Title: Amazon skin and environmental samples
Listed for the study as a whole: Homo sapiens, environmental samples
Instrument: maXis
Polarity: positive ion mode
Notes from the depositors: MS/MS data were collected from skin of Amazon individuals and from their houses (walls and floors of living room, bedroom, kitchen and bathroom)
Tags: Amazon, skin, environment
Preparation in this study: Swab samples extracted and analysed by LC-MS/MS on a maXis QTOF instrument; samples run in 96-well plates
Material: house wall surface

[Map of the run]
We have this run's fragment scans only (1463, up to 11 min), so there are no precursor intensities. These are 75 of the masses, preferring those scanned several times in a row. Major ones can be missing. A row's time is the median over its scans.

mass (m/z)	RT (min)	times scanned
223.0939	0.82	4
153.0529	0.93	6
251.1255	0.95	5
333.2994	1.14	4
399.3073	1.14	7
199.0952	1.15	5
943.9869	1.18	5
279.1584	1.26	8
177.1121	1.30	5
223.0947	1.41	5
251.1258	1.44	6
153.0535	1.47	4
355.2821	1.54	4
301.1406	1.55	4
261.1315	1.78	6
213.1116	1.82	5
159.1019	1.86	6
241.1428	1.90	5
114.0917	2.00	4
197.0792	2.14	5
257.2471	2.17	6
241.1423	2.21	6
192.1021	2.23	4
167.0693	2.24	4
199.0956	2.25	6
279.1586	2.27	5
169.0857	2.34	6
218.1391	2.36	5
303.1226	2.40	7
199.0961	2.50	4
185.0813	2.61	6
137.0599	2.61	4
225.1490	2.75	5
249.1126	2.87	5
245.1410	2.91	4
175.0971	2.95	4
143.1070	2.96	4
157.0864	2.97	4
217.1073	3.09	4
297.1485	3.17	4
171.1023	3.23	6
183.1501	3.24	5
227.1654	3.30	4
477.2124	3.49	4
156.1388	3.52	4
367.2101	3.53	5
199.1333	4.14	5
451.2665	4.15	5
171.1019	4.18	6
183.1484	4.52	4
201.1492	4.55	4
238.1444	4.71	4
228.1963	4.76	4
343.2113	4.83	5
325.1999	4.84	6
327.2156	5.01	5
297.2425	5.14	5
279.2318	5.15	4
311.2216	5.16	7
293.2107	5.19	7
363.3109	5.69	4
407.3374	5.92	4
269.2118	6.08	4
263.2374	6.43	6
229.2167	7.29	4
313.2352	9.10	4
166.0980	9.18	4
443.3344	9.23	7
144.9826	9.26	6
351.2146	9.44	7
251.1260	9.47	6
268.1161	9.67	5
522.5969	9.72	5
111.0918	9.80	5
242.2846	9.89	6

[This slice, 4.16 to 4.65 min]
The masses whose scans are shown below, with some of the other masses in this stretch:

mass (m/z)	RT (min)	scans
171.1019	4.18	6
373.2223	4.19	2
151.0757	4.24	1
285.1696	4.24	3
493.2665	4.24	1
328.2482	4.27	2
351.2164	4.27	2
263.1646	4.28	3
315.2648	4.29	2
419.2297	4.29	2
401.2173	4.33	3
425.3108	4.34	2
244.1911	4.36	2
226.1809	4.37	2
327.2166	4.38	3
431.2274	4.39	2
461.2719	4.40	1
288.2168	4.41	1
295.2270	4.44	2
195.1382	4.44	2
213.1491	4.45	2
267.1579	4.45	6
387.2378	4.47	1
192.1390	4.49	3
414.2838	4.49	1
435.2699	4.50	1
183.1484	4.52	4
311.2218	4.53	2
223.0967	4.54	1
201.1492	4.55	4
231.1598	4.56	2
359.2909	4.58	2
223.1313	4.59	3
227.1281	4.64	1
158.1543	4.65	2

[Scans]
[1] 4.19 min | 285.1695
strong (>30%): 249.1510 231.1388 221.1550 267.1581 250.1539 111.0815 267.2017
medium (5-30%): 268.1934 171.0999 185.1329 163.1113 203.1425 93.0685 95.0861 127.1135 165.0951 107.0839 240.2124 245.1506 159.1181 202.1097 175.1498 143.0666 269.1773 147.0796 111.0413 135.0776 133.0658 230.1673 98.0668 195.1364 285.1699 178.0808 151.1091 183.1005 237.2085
The ion is C15H25O5+. A better scan would help confirm this.

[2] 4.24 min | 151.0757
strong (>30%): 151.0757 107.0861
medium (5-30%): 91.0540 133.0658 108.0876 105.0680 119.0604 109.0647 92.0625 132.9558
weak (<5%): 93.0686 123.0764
The ion is C9H11O2+.
Peak formulas, by exact mass:
151.0757 precursor
133.0658 C9H9O+ (loss of H2O)
109.0647 C7H9O+ (loss of C2H2O)
107.0861 C8H11+ (loss of CO2)
91.0540 C7H7+ (loss of C2H4O2)

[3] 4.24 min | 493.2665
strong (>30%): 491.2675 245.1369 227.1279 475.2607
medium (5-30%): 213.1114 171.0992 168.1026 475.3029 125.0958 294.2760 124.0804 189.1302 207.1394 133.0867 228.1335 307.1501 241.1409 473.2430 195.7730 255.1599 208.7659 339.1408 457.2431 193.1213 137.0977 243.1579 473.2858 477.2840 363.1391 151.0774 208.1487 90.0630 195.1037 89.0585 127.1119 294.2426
Neutral losses: 2 H2O to 457.2431. Low-mass fragments fit 133.0867 C6H13O3+.

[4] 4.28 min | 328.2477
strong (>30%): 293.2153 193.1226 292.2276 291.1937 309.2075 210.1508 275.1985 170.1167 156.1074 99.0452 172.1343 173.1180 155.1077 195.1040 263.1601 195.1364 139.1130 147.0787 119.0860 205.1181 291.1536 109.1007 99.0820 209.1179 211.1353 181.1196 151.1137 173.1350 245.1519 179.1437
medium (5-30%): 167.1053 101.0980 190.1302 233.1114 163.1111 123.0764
Ion formula probably C18H34NO4+.

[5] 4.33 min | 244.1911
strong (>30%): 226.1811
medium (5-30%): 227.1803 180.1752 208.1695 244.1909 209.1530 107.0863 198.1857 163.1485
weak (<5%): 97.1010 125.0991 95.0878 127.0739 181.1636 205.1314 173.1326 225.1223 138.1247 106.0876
The ion is C13H26NO3+.
Peak formulas, by exact mass:
244.1909 precursor
226.1811 C13H24NO2+ (loss of H2O)
209.1530 C13H21O2+ (loss of H2O + NH3)
208.1695 C13H22NO+ (loss of 2 H2O)
198.1857 C12H24NO+ (loss of CH2O2)
180.1752 C12H22N+ (loss of CH2O2 + H2O)
163.1485 C12H19+
107.0863 C8H11+
97.1010 C7H13+

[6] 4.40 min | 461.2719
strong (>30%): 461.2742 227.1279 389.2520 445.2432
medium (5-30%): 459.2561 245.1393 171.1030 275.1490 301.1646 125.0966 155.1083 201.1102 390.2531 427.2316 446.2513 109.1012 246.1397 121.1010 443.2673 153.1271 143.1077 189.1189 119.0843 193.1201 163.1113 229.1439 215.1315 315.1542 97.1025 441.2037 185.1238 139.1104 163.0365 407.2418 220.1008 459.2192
Low-mass fragments fit 143.1077 C8H15O2+, 125.0966 C8H13O+, 121.1010 C9H13+, 109.1012 C8H13+.

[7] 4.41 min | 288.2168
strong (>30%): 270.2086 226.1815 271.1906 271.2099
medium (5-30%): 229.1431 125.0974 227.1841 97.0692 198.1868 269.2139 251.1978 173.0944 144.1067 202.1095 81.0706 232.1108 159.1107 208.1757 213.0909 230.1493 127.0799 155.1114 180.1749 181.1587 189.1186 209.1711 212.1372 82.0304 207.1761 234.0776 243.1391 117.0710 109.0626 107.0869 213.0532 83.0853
The ion is C15H30NO4+. A better scan would help confirm this.

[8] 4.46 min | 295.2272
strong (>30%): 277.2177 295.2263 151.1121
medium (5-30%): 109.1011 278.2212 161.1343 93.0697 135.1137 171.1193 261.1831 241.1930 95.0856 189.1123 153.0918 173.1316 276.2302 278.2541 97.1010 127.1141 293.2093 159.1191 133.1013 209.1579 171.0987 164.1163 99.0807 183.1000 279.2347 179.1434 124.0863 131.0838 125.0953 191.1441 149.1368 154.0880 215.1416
The ion is C18H31O3+.
Peak formulas, by exact mass:
295.2263 precursor
277.2177 C18H29O2+ (loss of H2O)
215.1416 C15H19O+
191.1441 C13H19O+
179.1434 C12H19O+
153.0918 C9H13O2+
151.1121 C10H15O+
133.1013 C10H13+
125.0953 C8H13O+
109.1011 C8H13+
99.0807 C6H11O+
97.1010 C7H13+
95.0856 C7H11+
93.0697 C7H9+

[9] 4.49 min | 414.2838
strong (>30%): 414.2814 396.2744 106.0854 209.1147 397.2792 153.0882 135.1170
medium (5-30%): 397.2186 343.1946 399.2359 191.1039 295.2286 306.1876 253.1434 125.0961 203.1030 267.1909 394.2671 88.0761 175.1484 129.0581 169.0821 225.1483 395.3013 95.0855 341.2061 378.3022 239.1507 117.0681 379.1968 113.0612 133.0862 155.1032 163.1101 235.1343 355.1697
Neutral losses: H2O to 396.2744. Low-mass fragments fit 135.1170 C10H15+, 106.0854 C4H12NO2+, 95.0855 C7H11+, 88.0761 C4H10NO+.

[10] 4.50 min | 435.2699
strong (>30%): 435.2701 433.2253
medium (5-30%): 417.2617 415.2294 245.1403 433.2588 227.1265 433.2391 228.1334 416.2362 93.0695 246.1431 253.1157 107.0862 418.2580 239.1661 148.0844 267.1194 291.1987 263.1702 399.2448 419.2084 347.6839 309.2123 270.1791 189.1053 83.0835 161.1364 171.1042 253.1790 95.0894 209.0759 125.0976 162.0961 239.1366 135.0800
Low-mass fragments fit 107.0862 C8H11+, 93.0695 C7H9+.

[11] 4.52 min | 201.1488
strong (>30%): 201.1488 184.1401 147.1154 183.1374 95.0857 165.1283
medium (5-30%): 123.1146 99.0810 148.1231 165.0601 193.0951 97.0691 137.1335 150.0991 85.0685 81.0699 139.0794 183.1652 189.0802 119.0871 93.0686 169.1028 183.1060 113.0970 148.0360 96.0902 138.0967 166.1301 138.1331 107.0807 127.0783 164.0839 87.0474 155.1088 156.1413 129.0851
Ion formula probably C11H21O3+. Some main peaks are unassigned, so the spectrum may be mixed.

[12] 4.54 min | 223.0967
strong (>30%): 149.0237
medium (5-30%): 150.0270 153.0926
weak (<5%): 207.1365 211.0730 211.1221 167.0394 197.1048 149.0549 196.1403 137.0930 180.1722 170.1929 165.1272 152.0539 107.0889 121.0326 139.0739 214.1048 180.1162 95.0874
C12H15O4+; most likely C12H14O4 as [M+H]+. No structure assigned.
Possible structures for C12H14O4 [M+H]+ (probability):
24% Diethyl phthalate, CCOC(=O)c1ccccc1C(=O)OCC
11% Monobutyl phthalate, CCCCOC(=O)c1ccccc1C(=O)O
65% other
Peak formulas, by exact mass:
149.0237 C8H5O3+ (loss of C4H10O)

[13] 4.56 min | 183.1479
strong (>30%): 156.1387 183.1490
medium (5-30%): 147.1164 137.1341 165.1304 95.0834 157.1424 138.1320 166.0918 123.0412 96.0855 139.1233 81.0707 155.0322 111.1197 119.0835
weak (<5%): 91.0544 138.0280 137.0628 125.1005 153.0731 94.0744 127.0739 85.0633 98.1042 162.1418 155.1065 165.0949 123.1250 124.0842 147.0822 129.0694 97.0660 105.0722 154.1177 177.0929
Low-mass fragments fit 156.1387 C9H18NO+, 139.1233 C8H15N2+.

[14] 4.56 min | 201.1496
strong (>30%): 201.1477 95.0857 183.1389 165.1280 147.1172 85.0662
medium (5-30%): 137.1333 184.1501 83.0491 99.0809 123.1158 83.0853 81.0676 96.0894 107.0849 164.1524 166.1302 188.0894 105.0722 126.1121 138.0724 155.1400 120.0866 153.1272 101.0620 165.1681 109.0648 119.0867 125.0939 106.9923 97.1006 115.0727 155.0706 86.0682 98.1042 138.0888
The ion is C11H21O3+.
Peak formulas, by exact mass:
201.1477 precursor
183.1389 C11H19O2+ (loss of H2O)
165.1280 C11H17O+ (loss of 2 H2O)
153.1272 C10H17O+ (loss of CH4O2)
147.1172 C11H15+ (loss of 3 H2O)
137.1333 C10H17+ (loss of CH2O2 + H2O)
123.1158 C9H15+ (loss of C2H6O3)
109.0648 C7H9O+
107.0849 C8H11+
99.0809 C6H11O+
97.1006 C7H13+
95.0857 C7H11+
83.0853 C6H11+
83.0491 C5H7O+

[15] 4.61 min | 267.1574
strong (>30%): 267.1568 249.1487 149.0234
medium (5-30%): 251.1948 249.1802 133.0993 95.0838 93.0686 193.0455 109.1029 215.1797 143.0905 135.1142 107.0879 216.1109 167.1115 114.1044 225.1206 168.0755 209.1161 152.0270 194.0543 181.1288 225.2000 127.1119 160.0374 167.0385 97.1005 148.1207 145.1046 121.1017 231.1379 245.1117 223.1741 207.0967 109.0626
Ion formula probably C13H24NaO4+. A better scan would help confirm this.

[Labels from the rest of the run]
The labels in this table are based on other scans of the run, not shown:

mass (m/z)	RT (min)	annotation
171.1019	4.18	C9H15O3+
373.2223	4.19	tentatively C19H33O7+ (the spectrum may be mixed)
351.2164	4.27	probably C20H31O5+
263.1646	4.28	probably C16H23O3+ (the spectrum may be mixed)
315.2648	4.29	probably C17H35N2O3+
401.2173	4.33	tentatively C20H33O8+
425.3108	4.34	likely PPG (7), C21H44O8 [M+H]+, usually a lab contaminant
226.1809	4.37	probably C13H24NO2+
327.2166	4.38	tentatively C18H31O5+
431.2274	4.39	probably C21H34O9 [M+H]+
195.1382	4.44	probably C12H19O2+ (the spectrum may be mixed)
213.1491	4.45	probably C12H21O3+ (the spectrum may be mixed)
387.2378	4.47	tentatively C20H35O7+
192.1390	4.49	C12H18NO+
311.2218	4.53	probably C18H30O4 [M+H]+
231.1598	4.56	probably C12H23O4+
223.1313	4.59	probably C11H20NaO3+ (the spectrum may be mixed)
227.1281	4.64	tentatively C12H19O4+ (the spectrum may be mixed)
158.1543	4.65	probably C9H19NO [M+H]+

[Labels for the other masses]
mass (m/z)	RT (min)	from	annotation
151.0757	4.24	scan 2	C9H11O2+
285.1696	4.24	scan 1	probably C15H25O5+
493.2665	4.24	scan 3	unassigned
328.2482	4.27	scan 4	tentatively C18H34NO4+
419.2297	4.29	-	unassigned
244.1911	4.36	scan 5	C13H26NO3+
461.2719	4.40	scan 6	unassigned
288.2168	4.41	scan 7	probably C15H30NO4+
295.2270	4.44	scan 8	C18H31O3+
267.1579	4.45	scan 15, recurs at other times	tentatively C13H24NaO4+ (perhaps background, or a peak's tail)
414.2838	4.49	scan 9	unassigned
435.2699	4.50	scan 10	unassigned
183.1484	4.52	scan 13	unassigned
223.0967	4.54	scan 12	probably C12H14O4 [M+H]+
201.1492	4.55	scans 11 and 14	tentatively C11H21O3+ (the spectrum may be mixed)
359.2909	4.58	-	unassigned